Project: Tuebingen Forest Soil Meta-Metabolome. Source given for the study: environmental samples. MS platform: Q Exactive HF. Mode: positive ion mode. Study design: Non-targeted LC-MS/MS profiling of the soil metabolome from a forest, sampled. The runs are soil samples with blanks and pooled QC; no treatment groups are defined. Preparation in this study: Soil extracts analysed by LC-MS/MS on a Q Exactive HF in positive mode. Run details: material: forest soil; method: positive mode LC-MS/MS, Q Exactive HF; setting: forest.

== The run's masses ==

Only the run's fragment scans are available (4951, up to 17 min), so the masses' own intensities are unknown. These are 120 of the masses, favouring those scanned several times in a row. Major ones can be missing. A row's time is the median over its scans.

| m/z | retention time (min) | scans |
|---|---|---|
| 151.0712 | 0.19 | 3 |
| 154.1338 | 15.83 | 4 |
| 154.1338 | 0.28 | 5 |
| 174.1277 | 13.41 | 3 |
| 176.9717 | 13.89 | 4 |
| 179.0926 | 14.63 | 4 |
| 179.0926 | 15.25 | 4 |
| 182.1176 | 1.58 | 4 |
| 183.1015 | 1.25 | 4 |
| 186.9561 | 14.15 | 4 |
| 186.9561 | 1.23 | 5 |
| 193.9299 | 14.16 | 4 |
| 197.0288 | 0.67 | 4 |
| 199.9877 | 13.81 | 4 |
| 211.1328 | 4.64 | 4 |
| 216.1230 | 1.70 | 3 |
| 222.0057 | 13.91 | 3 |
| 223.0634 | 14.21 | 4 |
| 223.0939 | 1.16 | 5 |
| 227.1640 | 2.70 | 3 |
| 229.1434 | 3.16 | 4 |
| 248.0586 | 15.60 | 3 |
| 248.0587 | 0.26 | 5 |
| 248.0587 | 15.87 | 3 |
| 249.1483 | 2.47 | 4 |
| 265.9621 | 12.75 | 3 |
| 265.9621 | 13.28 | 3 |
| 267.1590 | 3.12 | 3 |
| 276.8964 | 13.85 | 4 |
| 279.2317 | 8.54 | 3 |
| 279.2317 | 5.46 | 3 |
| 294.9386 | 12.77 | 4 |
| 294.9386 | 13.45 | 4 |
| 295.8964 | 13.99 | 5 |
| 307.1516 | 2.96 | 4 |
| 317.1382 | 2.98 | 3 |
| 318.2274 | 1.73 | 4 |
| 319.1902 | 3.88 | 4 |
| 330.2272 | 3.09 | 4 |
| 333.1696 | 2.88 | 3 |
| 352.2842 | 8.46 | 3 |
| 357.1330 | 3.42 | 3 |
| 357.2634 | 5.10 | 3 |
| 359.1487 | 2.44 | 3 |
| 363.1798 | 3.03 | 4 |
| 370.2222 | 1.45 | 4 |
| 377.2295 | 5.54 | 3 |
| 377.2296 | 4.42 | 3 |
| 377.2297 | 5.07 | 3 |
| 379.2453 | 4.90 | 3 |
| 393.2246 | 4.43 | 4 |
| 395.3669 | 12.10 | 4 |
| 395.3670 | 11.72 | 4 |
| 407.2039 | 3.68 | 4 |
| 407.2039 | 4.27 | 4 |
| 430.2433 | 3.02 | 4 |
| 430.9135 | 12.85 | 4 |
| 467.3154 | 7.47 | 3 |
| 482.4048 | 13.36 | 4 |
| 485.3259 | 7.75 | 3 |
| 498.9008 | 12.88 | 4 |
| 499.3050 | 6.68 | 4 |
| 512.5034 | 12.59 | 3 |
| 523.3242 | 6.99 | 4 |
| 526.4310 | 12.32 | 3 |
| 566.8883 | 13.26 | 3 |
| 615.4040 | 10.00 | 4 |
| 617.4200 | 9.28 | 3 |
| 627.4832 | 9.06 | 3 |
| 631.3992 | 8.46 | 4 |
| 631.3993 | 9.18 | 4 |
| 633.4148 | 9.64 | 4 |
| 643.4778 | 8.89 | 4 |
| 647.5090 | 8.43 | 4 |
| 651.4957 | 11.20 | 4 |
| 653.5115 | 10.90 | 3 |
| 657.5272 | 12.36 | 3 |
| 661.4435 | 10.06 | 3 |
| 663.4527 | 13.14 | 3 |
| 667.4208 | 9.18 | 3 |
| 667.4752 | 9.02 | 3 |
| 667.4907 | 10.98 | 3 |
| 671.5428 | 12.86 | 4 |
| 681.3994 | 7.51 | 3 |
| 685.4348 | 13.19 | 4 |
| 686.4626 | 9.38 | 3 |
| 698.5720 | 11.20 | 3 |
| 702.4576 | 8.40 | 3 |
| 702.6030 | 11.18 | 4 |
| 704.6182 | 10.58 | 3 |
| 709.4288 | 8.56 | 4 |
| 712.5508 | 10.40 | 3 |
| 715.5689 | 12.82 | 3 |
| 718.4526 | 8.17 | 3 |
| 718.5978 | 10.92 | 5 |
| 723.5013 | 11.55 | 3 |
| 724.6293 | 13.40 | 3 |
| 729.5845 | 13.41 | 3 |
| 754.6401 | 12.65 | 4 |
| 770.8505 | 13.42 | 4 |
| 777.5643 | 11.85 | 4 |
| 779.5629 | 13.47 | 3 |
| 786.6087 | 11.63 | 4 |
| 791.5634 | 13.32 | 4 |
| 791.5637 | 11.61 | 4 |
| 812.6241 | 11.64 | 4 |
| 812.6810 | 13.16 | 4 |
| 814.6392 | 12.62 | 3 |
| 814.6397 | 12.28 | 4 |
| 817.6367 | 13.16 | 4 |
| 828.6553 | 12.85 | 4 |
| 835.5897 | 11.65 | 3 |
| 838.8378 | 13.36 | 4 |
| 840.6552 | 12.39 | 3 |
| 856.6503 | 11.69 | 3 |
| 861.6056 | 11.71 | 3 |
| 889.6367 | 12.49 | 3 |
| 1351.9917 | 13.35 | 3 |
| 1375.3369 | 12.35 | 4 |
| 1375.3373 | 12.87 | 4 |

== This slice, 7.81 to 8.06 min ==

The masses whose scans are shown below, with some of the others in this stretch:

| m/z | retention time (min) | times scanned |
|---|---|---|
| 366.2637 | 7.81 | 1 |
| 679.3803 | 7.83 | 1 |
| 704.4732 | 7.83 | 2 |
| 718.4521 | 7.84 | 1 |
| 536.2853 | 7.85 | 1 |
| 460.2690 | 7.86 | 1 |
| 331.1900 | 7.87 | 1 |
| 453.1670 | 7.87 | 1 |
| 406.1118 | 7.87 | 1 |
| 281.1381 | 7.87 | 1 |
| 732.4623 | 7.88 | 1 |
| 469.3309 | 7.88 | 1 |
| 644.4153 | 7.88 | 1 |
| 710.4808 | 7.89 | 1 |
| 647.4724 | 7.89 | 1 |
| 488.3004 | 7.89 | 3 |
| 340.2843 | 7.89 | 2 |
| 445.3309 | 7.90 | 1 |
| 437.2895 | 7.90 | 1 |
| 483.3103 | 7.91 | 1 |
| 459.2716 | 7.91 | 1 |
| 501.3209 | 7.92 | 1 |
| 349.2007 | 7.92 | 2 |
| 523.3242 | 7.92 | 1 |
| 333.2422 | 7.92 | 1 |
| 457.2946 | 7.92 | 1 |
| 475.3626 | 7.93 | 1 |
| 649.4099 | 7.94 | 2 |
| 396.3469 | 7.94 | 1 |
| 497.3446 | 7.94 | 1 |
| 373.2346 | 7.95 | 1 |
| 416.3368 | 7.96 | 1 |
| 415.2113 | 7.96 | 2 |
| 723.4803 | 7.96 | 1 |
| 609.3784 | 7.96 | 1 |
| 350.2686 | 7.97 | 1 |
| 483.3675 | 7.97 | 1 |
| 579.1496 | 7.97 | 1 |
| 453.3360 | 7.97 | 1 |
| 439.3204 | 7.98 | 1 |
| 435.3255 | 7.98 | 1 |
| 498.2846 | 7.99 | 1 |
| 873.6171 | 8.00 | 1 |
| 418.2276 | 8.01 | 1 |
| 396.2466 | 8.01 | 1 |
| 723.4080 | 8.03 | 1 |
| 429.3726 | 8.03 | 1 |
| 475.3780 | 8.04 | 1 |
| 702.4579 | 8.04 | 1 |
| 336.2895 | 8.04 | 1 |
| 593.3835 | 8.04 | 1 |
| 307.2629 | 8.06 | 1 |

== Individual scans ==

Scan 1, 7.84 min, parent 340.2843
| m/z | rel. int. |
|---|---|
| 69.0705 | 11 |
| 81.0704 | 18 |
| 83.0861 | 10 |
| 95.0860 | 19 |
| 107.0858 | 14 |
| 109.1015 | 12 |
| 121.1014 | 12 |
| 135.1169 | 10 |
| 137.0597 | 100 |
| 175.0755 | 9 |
C20H38NO3+; most likely C20H34O3 as [M+NH4]+. No structure assigned. Confidence 0.95.
Annotated peaks:
m/z 69.0705 C5H9+
m/z 81.0704 C6H9+
m/z 83.0861 C6H11+
m/z 95.0860 C7H11+
m/z 107.0858 C8H11+
m/z 109.1015 C8H13+
m/z 137.0597 C8H9O2+

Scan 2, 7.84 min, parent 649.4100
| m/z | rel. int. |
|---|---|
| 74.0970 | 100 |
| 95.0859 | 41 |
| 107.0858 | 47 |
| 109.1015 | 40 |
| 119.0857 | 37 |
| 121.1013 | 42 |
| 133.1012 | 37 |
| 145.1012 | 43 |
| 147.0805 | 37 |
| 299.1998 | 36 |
Low-mass fragments fit 119.0857 C9H11+, 109.1015 C8H13+, 107.0858 C8H11+, 95.0859 C7H11+, 74.0970 C4H12N+.

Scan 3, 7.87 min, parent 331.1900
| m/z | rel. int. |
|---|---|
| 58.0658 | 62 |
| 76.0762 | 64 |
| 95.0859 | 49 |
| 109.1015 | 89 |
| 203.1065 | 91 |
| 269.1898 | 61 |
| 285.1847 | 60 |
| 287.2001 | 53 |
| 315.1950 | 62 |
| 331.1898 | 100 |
Composition C20H27O4+; not identified further. Confidence 0.99.
Annotated peaks:
m/z 95.0859 C7H11+
m/z 109.1015 C8H13+
m/z 203.1065 C13H15O2+
m/z 269.1898 C19H25O+
m/z 285.1847 C19H25O2+
m/z 287.2001 C19H27O2+
m/z 331.1898 C20H27O4+ precursor

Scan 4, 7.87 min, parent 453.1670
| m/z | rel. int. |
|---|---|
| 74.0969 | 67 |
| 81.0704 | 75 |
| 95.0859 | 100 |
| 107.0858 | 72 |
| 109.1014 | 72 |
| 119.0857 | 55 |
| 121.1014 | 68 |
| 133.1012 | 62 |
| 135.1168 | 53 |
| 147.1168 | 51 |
Best ion formula, uncertain: C24H30KO6+. This ion alone may not settle the call. Confidence 0.75.
Annotated peaks:
m/z 81.0704 C6H9+
m/z 95.0859 C7H11+
m/z 107.0858 C8H11+
m/z 109.1014 C8H13+
m/z 119.0857 C9H11+

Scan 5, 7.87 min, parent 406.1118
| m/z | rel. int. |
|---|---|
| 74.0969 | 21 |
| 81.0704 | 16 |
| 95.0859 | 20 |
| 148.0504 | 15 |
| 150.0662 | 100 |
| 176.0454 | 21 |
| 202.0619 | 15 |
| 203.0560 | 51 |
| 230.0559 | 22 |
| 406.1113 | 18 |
[M+H]+ of C18H14F3N5O3, probably CC(=O)C(N=Nc1ccccc1C(F)(F)F)C(=O)Nc1ccc2[nH]c(=O)[nH]c2c1. Confidence 0.72.
Annotated peaks:
m/z 81.0704 C6H9+
m/z 95.0859 C7H11+
m/z 148.0504 C7H6N3O+ (piece *Nc1ccc2[nH]c(=O)[nH]c2c1)
m/z 150.0662 C7H8N3O+ (piece *Nc1ccc2[nH]c(=O)[nH]c2c1)
m/z 176.0454 C8H6N3O2+ (piece *C(=O)Nc1ccc2[nH]c(=O)[nH]c2c1)
m/z 203.0560 C9H7N4O2+
m/z 230.0559 C11H8N3O3+
m/z 406.1113 C18H15F3N5O3+ precursor
Structure candidates for C18H14F3N5O3 [M+H]+, most likely first:
CC(=O)C(N=Nc1ccccc1C(F)(F)F)C(=O)Nc1ccc2[nH]c(=O)[nH]c2c1, p=72%
none of these, p=28%

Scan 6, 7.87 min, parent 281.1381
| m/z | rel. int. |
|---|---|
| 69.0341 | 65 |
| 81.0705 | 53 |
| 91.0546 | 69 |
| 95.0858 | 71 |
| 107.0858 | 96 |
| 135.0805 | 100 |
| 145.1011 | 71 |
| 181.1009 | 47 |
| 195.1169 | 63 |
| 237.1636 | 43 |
C15H21O5+; most likely C15H20O5 as [M+H]+. No structure assigned. Confidence 0.84.
Annotated peaks:
m/z 69.0341 C4H5O+
m/z 81.0705 C6H9+
m/z 91.0546 C7H7+
m/z 95.0858 C7H11+
m/z 107.0858 C8H11+
m/z 135.0805 C9H11O+
m/z 181.1009 C14H13+

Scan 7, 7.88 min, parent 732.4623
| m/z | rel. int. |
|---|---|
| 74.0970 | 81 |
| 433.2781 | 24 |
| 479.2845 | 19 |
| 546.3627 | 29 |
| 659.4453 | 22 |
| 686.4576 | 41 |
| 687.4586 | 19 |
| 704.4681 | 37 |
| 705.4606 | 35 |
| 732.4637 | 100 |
Precursor loses CO to 704.4681, CH2O2 to 686.4576.

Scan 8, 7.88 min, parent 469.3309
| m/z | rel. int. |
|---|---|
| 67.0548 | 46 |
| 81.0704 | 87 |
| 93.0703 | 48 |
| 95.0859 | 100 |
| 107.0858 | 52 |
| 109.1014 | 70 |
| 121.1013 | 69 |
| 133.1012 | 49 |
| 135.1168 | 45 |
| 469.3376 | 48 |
Composition C30H45O4+; not identified further. Confidence 1.00.
Annotated peaks:
m/z 67.0548 C5H7+
m/z 81.0704 C6H9+
m/z 93.0703 C7H9+
m/z 95.0859 C7H11+
m/z 107.0858 C8H11+
m/z 109.1014 C8H13+

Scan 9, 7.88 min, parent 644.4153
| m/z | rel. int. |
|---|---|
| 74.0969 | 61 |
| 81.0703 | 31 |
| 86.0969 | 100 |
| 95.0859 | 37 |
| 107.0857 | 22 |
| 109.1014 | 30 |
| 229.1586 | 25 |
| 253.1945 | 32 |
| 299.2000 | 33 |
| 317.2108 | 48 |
Best ion formula, uncertain: C37H58NO8+. Confidence 0.61.
Annotated peaks:
m/z 74.0969 C4H12N+
m/z 81.0703 C6H9+
m/z 86.0969 C5H12N+
m/z 95.0859 C7H11+
m/z 107.0857 C8H11+
m/z 109.1014 C8H13+
m/z 229.1586 C16H21O+
m/z 253.1945 C19H25+
m/z 299.2000 C20H27O2+
m/z 317.2108 C20H29O3+

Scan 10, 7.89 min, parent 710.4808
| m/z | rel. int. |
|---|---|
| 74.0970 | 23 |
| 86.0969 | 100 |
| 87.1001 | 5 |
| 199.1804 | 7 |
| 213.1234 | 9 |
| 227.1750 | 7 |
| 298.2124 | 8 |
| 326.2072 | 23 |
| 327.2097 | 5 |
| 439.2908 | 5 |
Low-mass fragments fit 86.0969 C5H12N+, 74.0970 C4H12N+. Possible markers: 86.0969 (leucine or isoleucine immonium).

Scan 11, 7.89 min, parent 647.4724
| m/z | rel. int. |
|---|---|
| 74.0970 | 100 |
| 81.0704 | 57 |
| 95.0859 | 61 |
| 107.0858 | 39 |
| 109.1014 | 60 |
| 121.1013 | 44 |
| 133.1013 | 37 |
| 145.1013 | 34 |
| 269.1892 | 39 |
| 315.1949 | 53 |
Low-mass fragments fit 109.1014 C8H13+, 107.0858 C8H11+, 95.0859 C7H11+, 81.0704 C6H9+, 74.0970 C4H12N+.

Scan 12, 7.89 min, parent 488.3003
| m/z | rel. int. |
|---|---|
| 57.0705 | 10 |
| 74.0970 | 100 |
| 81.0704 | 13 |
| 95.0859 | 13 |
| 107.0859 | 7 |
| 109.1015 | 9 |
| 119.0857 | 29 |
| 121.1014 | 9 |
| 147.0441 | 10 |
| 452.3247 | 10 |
Best ion formula, uncertain: C28H42NO6+. Confidence 0.83.
Annotated peaks:
m/z 57.0705 C4H9+
m/z 81.0704 C6H9+
m/z 95.0859 C7H11+
m/z 107.0859 C8H11+
m/z 109.1015 C8H13+
m/z 119.0857 C9H11+
m/z 147.0441 C9H7O2+

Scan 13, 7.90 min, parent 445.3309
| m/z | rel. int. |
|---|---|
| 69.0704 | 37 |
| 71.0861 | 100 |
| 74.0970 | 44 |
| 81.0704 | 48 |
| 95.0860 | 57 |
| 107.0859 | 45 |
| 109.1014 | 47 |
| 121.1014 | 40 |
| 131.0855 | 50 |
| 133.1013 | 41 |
C28H45O4+; most likely C28H44O4 as [M+H]+. No structure assigned. Confidence 0.84.
Annotated peaks:
m/z 69.0704 C5H9+
m/z 71.0861 C5H11+
m/z 81.0704 C6H9+
m/z 95.0860 C7H11+
m/z 107.0859 C8H11+
m/z 109.1014 C8H13+

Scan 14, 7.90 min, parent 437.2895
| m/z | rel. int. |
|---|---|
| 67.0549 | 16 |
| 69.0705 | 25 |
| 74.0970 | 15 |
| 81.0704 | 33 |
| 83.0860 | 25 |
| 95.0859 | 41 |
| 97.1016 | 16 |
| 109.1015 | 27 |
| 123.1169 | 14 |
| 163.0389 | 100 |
C25H41O6+; most likely C25H40O6 as [M+H]+. No structure assigned. Confidence 0.96.
Annotated peaks:
m/z 67.0549 C5H7+
m/z 69.0705 C5H9+
m/z 81.0704 C6H9+
m/z 83.0860 C6H11+
m/z 95.0859 C7H11+
m/z 97.1016 C7H13+
m/z 109.1015 C8H13+
m/z 163.0389 C9H7O3+

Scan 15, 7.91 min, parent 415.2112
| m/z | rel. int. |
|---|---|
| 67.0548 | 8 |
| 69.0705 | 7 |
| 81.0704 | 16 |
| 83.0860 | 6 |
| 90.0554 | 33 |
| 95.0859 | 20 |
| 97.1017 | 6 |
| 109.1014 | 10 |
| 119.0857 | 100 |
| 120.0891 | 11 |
C24H31O6+; most likely C24H30O6 as [M+H]+. No structure assigned. Confidence 0.82.
Annotated peaks:
m/z 67.0548 C5H7+
m/z 69.0705 C5H9+
m/z 81.0704 C6H9+
m/z 83.0860 C6H11+
m/z 95.0859 C7H11+
m/z 97.1017 C7H13+
m/z 109.1014 C8H13+
m/z 119.0857 C9H11+

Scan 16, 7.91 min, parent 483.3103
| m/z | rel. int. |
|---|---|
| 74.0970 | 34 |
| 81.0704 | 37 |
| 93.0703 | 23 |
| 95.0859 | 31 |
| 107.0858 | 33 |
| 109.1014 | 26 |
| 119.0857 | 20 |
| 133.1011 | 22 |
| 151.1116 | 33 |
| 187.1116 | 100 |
Composition C30H43O5+; not identified further. This ion alone may not settle the call. Confidence 0.92.
Annotated peaks:
m/z 81.0704 C6H9+
m/z 93.0703 C7H9+
m/z 95.0859 C7H11+
m/z 107.0858 C8H11+
m/z 109.1014 C8H13+
m/z 119.0857 C9H11+
m/z 151.1116 C10H15O+
m/z 187.1116 C13H15O+

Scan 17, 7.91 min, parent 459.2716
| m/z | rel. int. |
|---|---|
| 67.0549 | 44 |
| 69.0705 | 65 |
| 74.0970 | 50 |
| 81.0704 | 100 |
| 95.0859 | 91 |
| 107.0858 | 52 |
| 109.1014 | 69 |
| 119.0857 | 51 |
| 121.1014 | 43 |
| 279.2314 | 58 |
Comes out with scan 14, and the two masses fit one molecule, C25H40O6, as [M+H]+ there and [M+Na]+ here. The ion is then C25H40NaO6+.
Annotated peaks:
m/z 67.0549 C5H7+
m/z 69.0705 C5H9+
m/z 81.0704 C6H9+
m/z 95.0859 C7H11+
m/z 107.0858 C8H11+
m/z 109.1014 C8H13+
m/z 119.0857 C9H11+
m/z 279.2314 C18H31O2+

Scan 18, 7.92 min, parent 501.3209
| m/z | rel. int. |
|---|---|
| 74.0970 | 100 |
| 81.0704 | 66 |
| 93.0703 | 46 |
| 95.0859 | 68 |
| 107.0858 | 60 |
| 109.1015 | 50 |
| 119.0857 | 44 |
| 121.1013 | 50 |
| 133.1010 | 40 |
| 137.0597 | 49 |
Composition C30H45O6+; not identified further. Confidence 0.97.
Annotated peaks:
m/z 81.0704 C6H9+
m/z 93.0703 C7H9+
m/z 95.0859 C7H11+
m/z 107.0858 C8H11+
m/z 109.1015 C8H13+
m/z 119.0857 C9H11+
m/z 137.0597 C8H9O2+

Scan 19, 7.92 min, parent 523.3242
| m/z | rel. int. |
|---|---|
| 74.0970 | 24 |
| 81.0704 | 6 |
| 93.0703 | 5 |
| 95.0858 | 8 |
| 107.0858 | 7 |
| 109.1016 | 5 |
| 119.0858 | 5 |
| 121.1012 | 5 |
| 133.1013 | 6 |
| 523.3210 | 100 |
Low-mass fragments fit 119.0858 C9H11+, 109.1016 C8H13+, 107.0858 C8H11+, 95.0858 C7H11+, 93.0703 C7H9+, 81.0704 C6H9+.

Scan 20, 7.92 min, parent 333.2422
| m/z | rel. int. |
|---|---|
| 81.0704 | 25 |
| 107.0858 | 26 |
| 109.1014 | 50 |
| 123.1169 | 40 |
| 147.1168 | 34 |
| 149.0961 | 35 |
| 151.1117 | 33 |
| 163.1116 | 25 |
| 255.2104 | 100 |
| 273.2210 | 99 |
C21H33O3+; most likely C21H32O3 as [M+H]+. No structure assigned. Confidence 0.81.
Annotated peaks:
m/z 81.0704 C6H9+
m/z 107.0858 C8H11+
m/z 109.1014 C8H13+
m/z 151.1117 C10H15O+
m/z 163.1116 C11H15O+
m/z 255.2104 C19H27+
m/z 273.2210 C19H29O+

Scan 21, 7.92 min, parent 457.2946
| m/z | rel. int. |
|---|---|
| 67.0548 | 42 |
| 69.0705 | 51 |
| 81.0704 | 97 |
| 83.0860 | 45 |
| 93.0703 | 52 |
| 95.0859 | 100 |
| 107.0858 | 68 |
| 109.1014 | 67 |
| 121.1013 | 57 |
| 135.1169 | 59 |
Composition C28H41O5+; not identified further. Confidence 0.95.
Annotated peaks:
m/z 67.0548 C5H7+
m/z 69.0705 C5H9+
m/z 81.0704 C6H9+
m/z 83.0860 C6H11+
m/z 93.0703 C7H9+
m/z 95.0859 C7H11+
m/z 107.0858 C8H11+
m/z 109.1014 C8H13+

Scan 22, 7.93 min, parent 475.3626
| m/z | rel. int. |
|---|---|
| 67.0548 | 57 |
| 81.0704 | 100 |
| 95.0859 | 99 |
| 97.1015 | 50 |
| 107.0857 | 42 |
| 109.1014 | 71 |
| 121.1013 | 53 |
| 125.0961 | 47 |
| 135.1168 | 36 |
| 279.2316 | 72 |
Low-mass fragments fit 125.0961 C8H13O+, 109.1014 C8H13+, 107.0857 C8H11+, 97.1015 C7H13+, 95.0859 C7H11+, 81.0704 C6H9+.

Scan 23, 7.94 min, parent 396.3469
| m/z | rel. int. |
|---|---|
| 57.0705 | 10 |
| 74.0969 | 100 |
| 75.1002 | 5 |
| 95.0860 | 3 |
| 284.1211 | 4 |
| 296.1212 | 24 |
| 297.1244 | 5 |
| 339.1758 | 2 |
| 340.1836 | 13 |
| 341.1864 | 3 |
C24H46NO3+; most likely C24H45NO3 as [M+H]+. No structure assigned. Confidence 0.88.
Annotated peaks:
m/z 57.0705 C4H9+
m/z 74.0969 C4H12N+

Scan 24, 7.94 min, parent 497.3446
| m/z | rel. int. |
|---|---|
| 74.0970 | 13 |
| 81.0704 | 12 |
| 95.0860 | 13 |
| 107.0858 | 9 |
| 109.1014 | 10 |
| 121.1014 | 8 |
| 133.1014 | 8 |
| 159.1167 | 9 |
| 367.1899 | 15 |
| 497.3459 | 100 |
Low-mass fragments fit 109.1014 C8H13+, 107.0858 C8H11+, 95.0860 C7H11+, 81.0704 C6H9+.

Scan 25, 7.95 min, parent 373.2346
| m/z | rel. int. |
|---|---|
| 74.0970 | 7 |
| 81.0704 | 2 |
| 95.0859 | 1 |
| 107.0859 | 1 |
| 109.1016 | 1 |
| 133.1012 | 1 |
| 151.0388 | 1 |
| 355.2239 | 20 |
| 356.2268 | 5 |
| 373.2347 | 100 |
C21H34NaO4+; most likely C21H34O4 as [M+Na]+. No structure assigned. Confidence 0.97.
Annotated peaks:
m/z 81.0704 C6H9+
m/z 95.0859 C7H11+
m/z 107.0859 C8H11+
m/z 109.1016 C8H13+
m/z 151.0388 C8H7O3+
m/z 355.2239 C21H32NaO3+
m/z 373.2347 C21H34NaO4+ precursor

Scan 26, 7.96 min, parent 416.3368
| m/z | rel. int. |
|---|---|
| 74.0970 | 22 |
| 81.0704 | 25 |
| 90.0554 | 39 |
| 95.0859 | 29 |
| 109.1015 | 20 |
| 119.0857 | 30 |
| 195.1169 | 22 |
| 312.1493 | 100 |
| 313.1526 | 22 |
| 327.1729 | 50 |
Best ion formula, uncertain: C23H46NO5+. This scan alone may not settle the call. Confidence 0.79.
Annotated peaks:
m/z 81.0704 C6H9+
m/z 95.0859 C7H11+
m/z 109.1015 C8H13+
m/z 119.0857 C9H11+
m/z 195.1169 C15H15+

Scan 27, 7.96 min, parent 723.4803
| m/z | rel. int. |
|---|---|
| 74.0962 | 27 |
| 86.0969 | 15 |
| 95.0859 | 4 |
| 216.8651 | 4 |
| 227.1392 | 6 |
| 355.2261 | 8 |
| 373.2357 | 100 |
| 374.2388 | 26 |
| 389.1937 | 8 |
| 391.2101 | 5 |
Elutes with scan 25, and the two masses fit one molecule, C21H34O4, as [M+Na]+ there and [2M+Na]+ here. Without that clue: Low-mass fragments fit 86.0969 C5H12N+, 74.0962 C4H12N+. Possible markers: 86.0969 (leucine or isoleucine immonium).

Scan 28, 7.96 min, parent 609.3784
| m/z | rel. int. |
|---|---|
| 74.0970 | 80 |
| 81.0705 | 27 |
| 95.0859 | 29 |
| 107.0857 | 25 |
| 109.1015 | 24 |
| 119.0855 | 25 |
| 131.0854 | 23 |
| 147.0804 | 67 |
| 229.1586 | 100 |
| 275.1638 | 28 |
Low-mass fragments fit 119.0855 C9H11+, 109.1015 C8H13+, 107.0857 C8H11+, 95.0859 C7H11+, 81.0705 C6H9+, 74.0970 C4H12N+.

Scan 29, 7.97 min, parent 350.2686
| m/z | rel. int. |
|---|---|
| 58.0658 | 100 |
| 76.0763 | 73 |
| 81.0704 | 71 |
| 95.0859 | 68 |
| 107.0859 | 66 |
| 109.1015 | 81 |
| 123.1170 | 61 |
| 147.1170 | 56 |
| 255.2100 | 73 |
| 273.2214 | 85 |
Elutes with scan 20, and together they fit one molecule, C21H32O3, as [M+H]+ there and [M+NH4]+ here. That would make the ion C21H36NO3+.
Annotated peaks:
m/z 81.0704 C6H9+
m/z 95.0859 C7H11+
m/z 107.0859 C8H11+
m/z 109.1015 C8H13+
m/z 273.2214 C19H29O+

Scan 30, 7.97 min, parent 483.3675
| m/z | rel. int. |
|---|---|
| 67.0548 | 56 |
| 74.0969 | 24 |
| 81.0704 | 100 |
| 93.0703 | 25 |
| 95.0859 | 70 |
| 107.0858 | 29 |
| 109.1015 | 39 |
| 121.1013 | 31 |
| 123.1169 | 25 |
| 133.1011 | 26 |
Low-mass fragments fit 109.1015 C8H13+, 107.0858 C8H11+, 95.0859 C7H11+, 93.0703 C7H9+, 81.0704 C6H9+, 74.0969 C4H12N+.

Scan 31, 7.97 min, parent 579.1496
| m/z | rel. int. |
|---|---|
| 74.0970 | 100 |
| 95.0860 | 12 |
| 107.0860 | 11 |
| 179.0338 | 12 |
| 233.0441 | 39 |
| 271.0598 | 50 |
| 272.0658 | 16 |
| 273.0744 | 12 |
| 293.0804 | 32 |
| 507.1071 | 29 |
Low-mass fragments fit 107.0860 C8H11+, 95.0860 C7H11+, 74.0970 C4H12N+.

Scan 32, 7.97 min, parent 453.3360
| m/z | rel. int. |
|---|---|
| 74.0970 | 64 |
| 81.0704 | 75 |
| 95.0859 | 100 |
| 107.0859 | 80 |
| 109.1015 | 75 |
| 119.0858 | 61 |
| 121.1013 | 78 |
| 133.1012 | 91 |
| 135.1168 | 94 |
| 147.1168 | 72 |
Composition C30H45O3+; not identified further. Confidence 1.00.
Annotated peaks:
m/z 81.0704 C6H9+
m/z 95.0859 C7H11+
m/z 107.0859 C8H11+
m/z 109.1015 C8H13+
m/z 119.0858 C9H11+

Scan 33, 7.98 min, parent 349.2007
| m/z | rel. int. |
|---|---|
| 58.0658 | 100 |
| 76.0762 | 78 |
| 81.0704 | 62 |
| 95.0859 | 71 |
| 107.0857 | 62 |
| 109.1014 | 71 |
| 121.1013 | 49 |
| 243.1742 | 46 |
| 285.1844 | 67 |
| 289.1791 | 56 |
C20H29O5+; most likely C20H28O5 as [M+H]+. No structure assigned. Confidence 0.82.
Annotated peaks:
m/z 81.0704 C6H9+
m/z 95.0859 C7H11+
m/z 107.0857 C8H11+
m/z 109.1014 C8H13+
m/z 243.1742 C17H23O+
m/z 285.1844 C19H25O2+

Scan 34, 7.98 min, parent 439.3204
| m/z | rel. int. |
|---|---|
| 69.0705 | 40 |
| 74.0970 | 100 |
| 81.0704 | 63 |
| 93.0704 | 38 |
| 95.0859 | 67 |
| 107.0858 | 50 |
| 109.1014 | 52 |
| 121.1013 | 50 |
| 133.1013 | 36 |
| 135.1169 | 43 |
Composition C29H43O3+; not identified further. Confidence 0.99.
Annotated peaks:
m/z 69.0705 C5H9+
m/z 81.0704 C6H9+
m/z 93.0704 C7H9+
m/z 95.0859 C7H11+
m/z 107.0858 C8H11+
m/z 109.1014 C8H13+

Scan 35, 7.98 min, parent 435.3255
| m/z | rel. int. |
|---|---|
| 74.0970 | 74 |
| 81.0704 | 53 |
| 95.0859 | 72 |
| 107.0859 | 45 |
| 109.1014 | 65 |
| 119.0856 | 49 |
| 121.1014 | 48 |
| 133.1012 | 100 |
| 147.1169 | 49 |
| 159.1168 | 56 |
Composition C30H43O2+; not identified further. Confidence 1.00.
Annotated peaks:
m/z 81.0704 C6H9+
m/z 95.0859 C7H11+
m/z 107.0859 C8H11+
m/z 109.1014 C8H13+
m/z 119.0856 C9H11+

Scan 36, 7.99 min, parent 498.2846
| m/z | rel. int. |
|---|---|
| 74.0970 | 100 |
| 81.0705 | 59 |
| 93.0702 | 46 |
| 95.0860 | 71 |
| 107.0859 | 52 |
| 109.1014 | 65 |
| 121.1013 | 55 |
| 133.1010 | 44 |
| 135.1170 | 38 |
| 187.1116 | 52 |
Best ion formula, uncertain: C29H40NO6+. Confidence 0.59.
Annotated peaks:
m/z 74.0970 C4H12N+
m/z 81.0705 C6H9+
m/z 93.0702 C7H9+
m/z 95.0860 C7H11+
m/z 107.0859 C8H11+
m/z 109.1014 C8H13+
m/z 187.1116 C13H15O+

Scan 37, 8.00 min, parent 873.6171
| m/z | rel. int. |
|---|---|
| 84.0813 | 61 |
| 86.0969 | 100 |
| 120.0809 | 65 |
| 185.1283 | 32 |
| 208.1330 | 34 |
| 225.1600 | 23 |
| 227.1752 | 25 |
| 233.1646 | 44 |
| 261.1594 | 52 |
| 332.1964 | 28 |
Low-mass fragments fit 120.0809 C8H10N+, 86.0969 C5H12N+, 84.0813 C5H10N+. Possible markers: 120.0809 (phenylalanine immonium), 86.0969 (leucine or isoleucine immonium), 84.0813 (lysine or pipecolate immonium).

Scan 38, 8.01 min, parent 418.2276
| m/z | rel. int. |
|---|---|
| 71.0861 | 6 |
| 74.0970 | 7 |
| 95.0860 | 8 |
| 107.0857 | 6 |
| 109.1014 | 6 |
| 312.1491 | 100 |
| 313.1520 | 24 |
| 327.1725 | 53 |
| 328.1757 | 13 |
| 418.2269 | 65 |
Tentative formulas, best first: C29H28N3+ 0.52. Assuming C29H28N3+: fragment formulas: 312.1491 C21H18N3+, 109.1014 C8H13+, 107.0857 C8H11+, 95.0860 C7H11+, 74.0970 C4H12N+, 71.0861 C5H11+.

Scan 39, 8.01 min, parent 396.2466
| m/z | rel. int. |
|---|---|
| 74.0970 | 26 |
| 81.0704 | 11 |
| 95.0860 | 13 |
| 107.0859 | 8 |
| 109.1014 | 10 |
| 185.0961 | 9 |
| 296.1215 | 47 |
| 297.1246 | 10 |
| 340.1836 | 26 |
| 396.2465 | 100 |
Precursor loses C4H8 to 340.1836. Low-mass fragments fit 109.1014 C8H13+, 107.0859 C8H11+, 95.0860 C7H11+, 81.0704 C6H9+, 74.0970 C4H12N+.

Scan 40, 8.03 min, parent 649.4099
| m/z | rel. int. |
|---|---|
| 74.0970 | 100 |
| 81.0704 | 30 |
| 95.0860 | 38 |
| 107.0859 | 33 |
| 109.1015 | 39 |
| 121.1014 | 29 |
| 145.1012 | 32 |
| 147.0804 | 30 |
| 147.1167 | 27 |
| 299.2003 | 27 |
Low-mass fragments fit 147.0804 C10H11O+, 109.1015 C8H13+, 107.0859 C8H11+, 95.0860 C7H11+, 81.0704 C6H9+.

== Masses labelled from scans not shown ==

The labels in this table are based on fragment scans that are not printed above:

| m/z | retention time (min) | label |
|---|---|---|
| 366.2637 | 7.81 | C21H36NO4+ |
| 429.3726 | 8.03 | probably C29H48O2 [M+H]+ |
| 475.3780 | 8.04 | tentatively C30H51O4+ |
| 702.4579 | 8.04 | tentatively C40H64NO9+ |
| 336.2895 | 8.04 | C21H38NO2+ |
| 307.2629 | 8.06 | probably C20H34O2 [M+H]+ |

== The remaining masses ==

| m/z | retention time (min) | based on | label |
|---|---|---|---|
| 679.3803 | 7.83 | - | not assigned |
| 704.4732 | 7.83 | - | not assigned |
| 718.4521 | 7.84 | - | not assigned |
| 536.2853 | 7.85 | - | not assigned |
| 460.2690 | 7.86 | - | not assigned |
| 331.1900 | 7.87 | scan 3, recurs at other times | C20H27O4+ (perhaps background, or a peak's tail) |
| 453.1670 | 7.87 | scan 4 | tentatively C24H30KO6+ |
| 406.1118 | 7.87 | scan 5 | likely CC(=O)C(N=Nc1ccccc1C(F)(F)F)C(=O)Nc1ccc2[nH]c(=O)[nH]c2c1, C18H14F3N5O3 [M+H]+ |
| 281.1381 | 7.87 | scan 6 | probably C15H20O5 [M+H]+ |
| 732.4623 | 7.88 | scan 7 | not assigned |
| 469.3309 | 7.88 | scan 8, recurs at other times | C30H45O4+ (perhaps background, or a peak's tail) |
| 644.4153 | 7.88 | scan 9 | tentatively C37H58NO8+ |
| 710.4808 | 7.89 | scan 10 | not assigned |
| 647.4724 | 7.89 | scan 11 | not assigned |
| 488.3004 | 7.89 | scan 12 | tentatively C28H42NO6+ |
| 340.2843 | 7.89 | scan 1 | probably C20H34O3 [M+NH4]+ |
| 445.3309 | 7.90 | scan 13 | probably C28H44O4 [M+H]+ |
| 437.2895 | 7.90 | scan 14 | probably C25H40O6 [M+H]+ |
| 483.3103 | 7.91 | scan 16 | probably C30H43O5+ |
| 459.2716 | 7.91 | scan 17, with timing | probably [M+Na]+ of the molecule that gives 437.2895 (C25H40O6) |
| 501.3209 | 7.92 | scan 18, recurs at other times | C30H45O6+ (perhaps background, or a peak's tail) |
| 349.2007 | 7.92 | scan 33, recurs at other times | probably C20H28O5 [M+H]+ (perhaps background, or a peak's tail) |
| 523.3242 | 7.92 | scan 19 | not assigned |
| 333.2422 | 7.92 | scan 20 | probably C21H32O3 [M+H]+ |
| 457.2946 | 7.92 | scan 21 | C28H41O5+ |
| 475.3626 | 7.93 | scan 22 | not assigned |
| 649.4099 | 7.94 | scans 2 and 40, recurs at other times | not assigned (perhaps background, or a peak's tail) |
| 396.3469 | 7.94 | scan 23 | probably C24H45NO3 [M+H]+ |
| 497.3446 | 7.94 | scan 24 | not assigned |
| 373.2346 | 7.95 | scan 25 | probably C21H34O4 [M+Na]+ |
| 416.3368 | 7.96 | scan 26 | tentatively C23H46NO5+ |
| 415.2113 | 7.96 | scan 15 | probably C24H30O6 [M+H]+ |
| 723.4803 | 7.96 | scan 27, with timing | probably [2M+Na]+ of the molecule that gives 373.2346 (C21H34O4) |
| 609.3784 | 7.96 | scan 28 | not assigned |
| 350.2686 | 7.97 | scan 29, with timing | probably [M+NH4]+ of the molecule that gives 333.2422 (C21H32O3) |
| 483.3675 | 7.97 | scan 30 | not assigned |
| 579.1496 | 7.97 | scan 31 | not assigned |
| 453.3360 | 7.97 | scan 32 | C30H45O3+ |
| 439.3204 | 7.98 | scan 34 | C29H43O3+ |
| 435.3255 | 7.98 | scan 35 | C30H43O2+ |
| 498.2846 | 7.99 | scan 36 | tentatively C29H40NO6+ |
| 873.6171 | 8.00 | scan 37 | not assigned |
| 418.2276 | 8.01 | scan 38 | not assigned |
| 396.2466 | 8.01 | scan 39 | not assigned |
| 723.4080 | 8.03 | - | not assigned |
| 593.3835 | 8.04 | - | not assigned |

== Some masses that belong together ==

- At 7.90 min, 2 masses probably come from one molecule, C25H40O6: 437.2895 [M+H]+ and 459.2716 [M+Na]+.
- At 7.92 min, 2 masses probably come from one molecule, C21H32O3: 333.2422 [M+H]+ and 350.2686 [M+NH4]+.
- At 7.95 min, 2 masses probably come from one molecule, C21H34O4: 373.2346 [M+Na]+ and 723.4803 [2M+Na]+.